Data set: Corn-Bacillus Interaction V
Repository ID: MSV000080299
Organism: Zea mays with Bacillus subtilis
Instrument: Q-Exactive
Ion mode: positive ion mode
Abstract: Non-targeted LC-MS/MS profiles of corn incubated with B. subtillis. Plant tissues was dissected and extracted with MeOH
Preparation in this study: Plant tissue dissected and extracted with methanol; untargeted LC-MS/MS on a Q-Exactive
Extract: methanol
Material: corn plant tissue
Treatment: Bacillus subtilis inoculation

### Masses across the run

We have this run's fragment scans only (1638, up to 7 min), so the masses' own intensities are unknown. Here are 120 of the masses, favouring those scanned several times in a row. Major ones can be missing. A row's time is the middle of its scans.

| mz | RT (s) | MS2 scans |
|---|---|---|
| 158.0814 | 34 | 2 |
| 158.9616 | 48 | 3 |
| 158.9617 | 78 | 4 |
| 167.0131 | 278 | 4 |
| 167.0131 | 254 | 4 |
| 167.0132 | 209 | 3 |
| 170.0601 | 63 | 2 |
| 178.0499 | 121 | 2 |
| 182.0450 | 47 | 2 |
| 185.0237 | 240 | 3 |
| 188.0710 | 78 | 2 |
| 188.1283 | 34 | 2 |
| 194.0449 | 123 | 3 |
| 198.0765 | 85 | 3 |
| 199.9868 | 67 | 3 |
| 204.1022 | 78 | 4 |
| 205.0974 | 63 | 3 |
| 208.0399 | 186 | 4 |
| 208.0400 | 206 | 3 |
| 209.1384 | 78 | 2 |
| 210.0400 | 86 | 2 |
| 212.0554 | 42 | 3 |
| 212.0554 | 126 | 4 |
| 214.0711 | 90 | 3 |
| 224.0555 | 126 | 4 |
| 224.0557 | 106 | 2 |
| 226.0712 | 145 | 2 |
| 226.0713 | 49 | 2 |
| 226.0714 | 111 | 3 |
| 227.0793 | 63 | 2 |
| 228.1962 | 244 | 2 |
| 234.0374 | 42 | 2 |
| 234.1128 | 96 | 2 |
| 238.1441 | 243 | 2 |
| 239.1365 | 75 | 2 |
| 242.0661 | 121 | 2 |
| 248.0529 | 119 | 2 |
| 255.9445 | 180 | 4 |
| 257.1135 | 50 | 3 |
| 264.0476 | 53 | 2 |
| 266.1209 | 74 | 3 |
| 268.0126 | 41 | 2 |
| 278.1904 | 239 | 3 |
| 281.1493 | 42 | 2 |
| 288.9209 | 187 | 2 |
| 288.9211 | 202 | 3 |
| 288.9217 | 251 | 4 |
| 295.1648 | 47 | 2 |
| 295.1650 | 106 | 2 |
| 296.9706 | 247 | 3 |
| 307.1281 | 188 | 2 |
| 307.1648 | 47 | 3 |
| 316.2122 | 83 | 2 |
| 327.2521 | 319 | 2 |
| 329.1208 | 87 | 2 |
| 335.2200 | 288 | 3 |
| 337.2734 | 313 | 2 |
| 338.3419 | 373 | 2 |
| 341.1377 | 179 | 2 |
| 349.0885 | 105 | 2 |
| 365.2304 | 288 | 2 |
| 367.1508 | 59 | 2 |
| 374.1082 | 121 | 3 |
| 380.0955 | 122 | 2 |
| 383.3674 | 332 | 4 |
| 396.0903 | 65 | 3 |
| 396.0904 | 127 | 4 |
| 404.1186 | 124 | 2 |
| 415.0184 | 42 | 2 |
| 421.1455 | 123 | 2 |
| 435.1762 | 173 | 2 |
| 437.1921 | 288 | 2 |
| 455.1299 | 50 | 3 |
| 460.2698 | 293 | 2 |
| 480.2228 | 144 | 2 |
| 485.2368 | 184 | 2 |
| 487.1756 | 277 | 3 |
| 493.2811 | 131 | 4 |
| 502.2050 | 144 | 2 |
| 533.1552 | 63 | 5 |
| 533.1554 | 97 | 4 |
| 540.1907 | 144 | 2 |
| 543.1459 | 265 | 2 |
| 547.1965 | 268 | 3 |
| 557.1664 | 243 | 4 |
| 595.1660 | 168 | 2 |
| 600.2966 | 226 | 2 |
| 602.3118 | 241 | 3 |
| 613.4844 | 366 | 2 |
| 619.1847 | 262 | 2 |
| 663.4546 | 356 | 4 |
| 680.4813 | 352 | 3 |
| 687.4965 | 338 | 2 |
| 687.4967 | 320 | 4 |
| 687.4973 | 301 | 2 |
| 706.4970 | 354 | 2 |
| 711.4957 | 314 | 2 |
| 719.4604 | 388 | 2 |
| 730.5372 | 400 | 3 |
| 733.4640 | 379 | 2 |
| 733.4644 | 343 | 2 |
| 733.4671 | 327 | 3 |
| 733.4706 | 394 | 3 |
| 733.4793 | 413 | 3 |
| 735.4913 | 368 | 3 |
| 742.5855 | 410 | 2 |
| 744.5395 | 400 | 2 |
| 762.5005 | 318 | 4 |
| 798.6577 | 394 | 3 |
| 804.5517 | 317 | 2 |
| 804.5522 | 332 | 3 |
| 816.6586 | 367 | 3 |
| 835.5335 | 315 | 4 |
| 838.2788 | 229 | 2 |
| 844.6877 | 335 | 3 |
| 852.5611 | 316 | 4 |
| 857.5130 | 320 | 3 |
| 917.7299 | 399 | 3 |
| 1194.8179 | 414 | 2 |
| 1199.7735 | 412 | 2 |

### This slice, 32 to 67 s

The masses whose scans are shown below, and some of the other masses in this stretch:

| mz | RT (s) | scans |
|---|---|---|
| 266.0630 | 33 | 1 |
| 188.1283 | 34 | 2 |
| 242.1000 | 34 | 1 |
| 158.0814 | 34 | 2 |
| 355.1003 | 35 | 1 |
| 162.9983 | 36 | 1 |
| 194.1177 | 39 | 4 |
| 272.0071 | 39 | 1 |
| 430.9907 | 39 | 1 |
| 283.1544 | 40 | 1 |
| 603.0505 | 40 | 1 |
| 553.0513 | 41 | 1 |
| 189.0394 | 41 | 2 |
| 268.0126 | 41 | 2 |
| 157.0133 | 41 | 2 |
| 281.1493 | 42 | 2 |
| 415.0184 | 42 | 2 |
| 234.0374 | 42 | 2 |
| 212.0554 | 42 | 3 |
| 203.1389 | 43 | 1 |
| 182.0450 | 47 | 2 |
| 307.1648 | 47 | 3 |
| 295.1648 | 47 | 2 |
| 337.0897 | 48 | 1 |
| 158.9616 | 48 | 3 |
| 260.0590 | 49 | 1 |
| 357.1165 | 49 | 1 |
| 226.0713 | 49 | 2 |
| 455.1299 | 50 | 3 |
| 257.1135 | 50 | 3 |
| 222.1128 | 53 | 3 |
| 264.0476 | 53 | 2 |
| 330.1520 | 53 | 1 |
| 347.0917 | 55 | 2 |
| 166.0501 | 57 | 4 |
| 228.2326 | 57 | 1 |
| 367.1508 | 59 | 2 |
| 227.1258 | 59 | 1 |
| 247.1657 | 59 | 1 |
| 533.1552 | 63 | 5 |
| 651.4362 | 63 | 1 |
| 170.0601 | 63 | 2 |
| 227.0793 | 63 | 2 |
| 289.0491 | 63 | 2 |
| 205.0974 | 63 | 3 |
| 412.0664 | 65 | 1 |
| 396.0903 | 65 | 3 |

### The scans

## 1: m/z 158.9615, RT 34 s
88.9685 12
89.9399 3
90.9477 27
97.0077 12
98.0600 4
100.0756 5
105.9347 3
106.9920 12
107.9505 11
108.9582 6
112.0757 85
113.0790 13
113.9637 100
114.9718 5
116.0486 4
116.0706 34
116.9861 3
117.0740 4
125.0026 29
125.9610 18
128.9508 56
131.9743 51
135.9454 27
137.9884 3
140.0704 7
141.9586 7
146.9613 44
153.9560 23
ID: Likely salt cluster ion. Estimated probability 0.80.

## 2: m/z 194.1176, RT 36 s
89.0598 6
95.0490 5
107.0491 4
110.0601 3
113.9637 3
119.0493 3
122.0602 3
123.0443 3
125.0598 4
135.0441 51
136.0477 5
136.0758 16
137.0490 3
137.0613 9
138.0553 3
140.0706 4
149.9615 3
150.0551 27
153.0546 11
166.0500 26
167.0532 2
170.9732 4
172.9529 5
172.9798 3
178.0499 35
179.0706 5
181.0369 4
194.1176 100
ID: Composition C11H16NO2+; not identified further. Estimated probability 0.98.

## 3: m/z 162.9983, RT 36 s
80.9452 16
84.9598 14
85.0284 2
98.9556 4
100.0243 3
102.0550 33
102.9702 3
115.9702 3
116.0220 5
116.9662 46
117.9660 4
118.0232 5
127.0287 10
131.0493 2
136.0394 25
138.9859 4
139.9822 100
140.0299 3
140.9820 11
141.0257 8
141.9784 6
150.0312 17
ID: Likely inorganic or metal-containing ion. Estimated probability 0.80.

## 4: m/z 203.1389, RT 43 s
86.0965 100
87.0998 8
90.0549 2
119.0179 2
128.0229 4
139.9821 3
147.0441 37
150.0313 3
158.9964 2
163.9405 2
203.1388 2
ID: Ion C9H19N2O3+, likely [M+H]+ of C9H18N2O3; structure open. Estimated probability 0.98. Class: Carboxylic acids and derivatives.
Candidates for C9H18N2O3 [M+H]+, with the chance of each:
  Leu-ala, CC(C)CC(N)C(=O)NC(C)C(=O)O (0.25)
  Ala-Leu, CC(C)CC(NC(=O)C(C)N)C(=O)O (0.17)
  Ala-Ile, CCC(C)C(NC(=O)C(C)N)C(=O)O (0.08)
  not listed (0.50)

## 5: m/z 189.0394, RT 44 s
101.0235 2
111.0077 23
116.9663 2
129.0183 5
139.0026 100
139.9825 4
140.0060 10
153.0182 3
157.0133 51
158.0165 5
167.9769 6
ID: Ion C7H9O6+, likely [M+H]+ of C7H8O6; structure open. Estimated probability 0.98. Class: Carboxylic acids and derivatives.
Candidates for C7H8O6 [M+H]+, with the chance of each:
  2-(methoxycarbonylmethyl)but-2-enedioic acid, COC(=O)CC(=CC(=O)O)C(=O)O (0.21)
  3-(methoxycarbonyl)pent-2-enedioic acid, COC(=O)C(=CC(=O)O)CC(=O)O (0.10)
  not listed (0.69)

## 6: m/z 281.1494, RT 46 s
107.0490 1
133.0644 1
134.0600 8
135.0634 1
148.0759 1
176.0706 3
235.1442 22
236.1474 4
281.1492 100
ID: Tentative composition C14H21N2O4+. Estimated probability 0.90. Class: Carboxylic acids and derivatives.
Candidates for C14H20N2O4 [M+H]+, with the chance of each:
  CCC(C)C(N=Cc1c(CO)cnc(C)c1O)C(=O)O (0.17)
  Val-Tyr, CC(C)C(N)C(=O)NC(Cc1ccc(O)cc1)C(=O)O (0.03)
  not listed (0.80)

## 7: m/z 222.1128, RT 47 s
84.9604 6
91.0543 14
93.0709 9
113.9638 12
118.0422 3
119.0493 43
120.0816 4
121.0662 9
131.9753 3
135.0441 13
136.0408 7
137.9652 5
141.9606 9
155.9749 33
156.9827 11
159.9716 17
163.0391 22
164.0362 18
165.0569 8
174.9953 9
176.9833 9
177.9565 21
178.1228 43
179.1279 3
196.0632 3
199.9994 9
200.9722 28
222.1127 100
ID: Composition C12H16NO3+; not identified further.

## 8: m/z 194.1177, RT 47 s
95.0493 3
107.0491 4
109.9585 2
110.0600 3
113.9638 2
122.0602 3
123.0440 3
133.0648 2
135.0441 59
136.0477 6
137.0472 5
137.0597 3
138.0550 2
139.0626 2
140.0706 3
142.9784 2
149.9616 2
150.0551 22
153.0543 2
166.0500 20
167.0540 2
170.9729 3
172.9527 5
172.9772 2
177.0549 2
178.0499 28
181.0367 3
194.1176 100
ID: Ion C11H16NO2+, likely [M+H]+ of C11H15NO2; structure open. Estimated probability 0.71.

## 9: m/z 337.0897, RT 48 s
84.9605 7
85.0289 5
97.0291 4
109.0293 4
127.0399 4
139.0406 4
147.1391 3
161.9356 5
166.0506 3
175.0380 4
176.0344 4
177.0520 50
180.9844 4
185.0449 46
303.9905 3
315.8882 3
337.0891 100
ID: Ion C14H18NaO8+, likely [M+Na]+ of C14H18O8; structure open. Estimated probability 0.92.

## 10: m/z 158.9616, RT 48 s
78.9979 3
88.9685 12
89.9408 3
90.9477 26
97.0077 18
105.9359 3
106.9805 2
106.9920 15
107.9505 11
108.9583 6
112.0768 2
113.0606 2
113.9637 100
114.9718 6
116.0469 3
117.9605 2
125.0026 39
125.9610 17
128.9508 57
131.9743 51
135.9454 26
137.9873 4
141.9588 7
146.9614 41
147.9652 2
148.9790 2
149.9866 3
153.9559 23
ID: Likely salt cluster ion. Estimated probability 0.80.

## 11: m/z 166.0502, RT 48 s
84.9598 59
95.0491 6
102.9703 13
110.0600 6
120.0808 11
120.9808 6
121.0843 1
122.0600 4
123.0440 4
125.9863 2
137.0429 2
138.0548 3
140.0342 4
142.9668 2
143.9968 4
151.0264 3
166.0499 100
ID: Reads as calcium adduct ion (CaC2H12N3O3+). Estimated probability 0.59.

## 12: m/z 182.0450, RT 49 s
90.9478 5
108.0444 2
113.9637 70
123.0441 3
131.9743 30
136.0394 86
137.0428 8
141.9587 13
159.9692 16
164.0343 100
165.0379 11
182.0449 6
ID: Likely DIBOA, O=C1C(O)Oc2ccccc2N1O or a close isomer (C8H7NO4, [M+H]+). Estimated probability 0.76.
Candidates for C8H7NO4 [M+H]+, with the chance of each:
  DIBOA, O=C1C(O)Oc2ccccc2N1O (0.47)
  O=C1Nc2ccc(O)cc2OC1O (0.04)
  not listed (0.49)

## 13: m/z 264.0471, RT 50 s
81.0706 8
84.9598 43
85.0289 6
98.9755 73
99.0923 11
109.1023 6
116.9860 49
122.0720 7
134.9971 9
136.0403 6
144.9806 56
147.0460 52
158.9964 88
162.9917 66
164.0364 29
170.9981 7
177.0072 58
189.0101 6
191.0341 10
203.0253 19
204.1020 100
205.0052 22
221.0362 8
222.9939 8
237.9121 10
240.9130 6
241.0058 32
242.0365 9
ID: By mass alone: 85.0289 C4H5O2+, 81.0706 C6H9+.

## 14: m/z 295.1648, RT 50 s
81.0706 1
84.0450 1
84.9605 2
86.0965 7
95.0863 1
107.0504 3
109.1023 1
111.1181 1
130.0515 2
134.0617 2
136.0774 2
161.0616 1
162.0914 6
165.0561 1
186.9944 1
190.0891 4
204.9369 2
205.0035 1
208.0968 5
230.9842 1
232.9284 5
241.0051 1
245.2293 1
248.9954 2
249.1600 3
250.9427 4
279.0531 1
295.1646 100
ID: [M+H]+ of C15H22N2O4; a weak lead is H-Leu-Tyr-OH, CC(C)CC(N)C(=O)NC(Cc1ccc(O)cc1)C(=O)O or something close to it.

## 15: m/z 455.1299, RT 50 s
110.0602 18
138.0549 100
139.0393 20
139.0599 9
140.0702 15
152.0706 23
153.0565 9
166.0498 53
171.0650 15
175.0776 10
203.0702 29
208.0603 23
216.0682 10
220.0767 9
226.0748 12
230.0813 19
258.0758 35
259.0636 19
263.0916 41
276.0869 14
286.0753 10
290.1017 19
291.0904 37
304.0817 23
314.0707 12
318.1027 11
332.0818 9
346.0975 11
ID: Ranked ion formulas (unconfirmed): C19H23N2O11+ 0.73. If right, neutral C19H22N2O11, [M+H]+. By mass alone: 152.0706 C8H10NO2+, 139.0393 C7H7O3+, 110.0602 C6H8NO+.

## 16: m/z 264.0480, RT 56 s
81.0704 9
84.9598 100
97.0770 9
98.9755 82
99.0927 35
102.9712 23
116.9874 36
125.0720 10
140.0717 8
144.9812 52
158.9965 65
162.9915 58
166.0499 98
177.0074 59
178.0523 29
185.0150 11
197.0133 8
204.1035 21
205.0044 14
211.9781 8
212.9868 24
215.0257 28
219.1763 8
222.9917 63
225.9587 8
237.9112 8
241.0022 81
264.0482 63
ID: Tentative composition C10H11NNaO6+. This ion alone may not settle the call. Much of the strong signal is not assigned to this ion.

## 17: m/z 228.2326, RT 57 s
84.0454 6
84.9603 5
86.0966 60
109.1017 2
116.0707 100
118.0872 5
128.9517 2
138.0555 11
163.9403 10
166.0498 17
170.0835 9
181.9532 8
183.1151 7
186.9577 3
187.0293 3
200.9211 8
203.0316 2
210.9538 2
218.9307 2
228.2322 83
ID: Likely inorganic or metal-containing ion. This scan alone may not settle the call. Estimated probability 0.78.

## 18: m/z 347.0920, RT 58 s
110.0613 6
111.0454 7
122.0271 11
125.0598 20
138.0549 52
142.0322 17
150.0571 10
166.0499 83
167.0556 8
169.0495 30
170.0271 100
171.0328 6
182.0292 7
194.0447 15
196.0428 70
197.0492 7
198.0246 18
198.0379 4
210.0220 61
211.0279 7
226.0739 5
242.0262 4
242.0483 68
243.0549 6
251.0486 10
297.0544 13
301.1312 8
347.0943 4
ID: Ion C13H19N2O7S+, likely [M+H]+ of C13H18N2O7S; structure open. This scan alone may not settle the call. Estimated probability 0.77.

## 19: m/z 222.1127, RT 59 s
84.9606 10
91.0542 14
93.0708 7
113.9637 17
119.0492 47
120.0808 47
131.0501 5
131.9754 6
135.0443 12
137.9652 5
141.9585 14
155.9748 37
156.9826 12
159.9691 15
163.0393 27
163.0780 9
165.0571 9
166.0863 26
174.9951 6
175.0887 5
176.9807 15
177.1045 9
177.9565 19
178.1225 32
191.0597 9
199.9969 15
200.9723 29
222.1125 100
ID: Ion C12H16NO3+, likely [M+H]+ of C12H15NO3; structure open.

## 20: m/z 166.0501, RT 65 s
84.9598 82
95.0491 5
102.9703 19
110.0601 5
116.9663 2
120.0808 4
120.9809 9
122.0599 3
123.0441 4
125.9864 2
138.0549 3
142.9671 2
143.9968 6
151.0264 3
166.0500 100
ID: Composition C8H8NO3+; not identified further. Possibly formed in the source. Much of the strong signal is not assigned to this ion.

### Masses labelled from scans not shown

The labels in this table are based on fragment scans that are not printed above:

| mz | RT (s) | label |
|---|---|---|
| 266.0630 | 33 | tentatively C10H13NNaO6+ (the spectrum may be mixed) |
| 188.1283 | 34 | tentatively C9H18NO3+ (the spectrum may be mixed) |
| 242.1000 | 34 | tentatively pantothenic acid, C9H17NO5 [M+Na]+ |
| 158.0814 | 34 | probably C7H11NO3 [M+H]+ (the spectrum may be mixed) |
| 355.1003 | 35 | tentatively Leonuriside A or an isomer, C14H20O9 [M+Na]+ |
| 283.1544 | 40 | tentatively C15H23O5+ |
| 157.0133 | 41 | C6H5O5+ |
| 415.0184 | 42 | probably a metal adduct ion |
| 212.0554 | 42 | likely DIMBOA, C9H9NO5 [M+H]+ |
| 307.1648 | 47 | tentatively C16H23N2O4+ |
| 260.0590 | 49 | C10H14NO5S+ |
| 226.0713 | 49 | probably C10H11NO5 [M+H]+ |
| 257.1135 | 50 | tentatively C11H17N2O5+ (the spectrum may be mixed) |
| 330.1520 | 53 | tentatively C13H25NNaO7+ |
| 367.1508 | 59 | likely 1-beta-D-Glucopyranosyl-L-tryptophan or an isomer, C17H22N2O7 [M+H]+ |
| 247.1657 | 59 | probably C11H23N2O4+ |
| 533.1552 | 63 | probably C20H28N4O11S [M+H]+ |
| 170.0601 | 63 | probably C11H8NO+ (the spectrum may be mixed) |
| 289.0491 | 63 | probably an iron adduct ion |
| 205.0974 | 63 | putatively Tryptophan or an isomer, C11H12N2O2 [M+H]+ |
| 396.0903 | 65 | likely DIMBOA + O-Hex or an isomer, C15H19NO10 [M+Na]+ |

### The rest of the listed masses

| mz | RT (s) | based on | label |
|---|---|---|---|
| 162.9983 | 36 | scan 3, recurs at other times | probably an inorganic or metal-containing ion (perhaps background, or a peak's tail) |
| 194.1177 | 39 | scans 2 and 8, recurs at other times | probably C11H15NO2 [M+H]+ (perhaps background, or a peak's tail) |
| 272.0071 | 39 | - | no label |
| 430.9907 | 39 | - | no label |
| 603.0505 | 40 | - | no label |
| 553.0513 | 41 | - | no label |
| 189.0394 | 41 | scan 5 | probably C7H8O6 [M+H]+ |
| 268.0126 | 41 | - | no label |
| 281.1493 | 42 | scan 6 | tentatively C14H21N2O4+ |
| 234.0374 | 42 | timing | probably [M+Na]+ of the molecule that gives 212.0554 (likely DIMBOA) |
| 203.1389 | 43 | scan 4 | probably C9H18N2O3 [M+H]+ |
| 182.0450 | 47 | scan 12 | likely DIBOA or an isomer, C8H7NO4 [M+H]+ |
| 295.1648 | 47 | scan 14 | tentatively H-Leu-Tyr-OH or an isomer, C15H22N2O4 [M+H]+ |
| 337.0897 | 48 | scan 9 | probably C14H18O8 [M+Na]+ |
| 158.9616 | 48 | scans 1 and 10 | probably a salt cluster ion |
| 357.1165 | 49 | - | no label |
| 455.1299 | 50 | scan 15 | no label |
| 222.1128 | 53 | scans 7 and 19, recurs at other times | probably C12H15NO3 [M+H]+ (perhaps background, or a peak's tail) |
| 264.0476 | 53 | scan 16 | tentatively C10H11NNaO6+ (the spectrum may be mixed) |
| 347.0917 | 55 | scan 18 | probably C13H18N2O7S [M+H]+ |
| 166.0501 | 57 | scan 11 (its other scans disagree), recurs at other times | probably a calcium adduct ion (perhaps background, or a peak's tail) |
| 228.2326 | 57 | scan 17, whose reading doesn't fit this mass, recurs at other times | no label (perhaps background, or a peak's tail) |
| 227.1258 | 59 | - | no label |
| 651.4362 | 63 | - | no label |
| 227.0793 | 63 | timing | probably [M+Na]+ of the molecule that gives 205.0974 (putatively Tryptophan or an isomer) |
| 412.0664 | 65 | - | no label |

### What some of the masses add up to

- At 42 s, 2 masses probably come from one molecule, likely DIMBOA (C9H9NO5): 212.0554 [M+H]+ and 234.0374 [M+Na]+.
- At 63 s, 2 masses probably come from one molecule, putatively Tryptophan or an isomer (C11H12N2O2): 205.0974 [M+H]+ and 227.0793 [M+Na]+.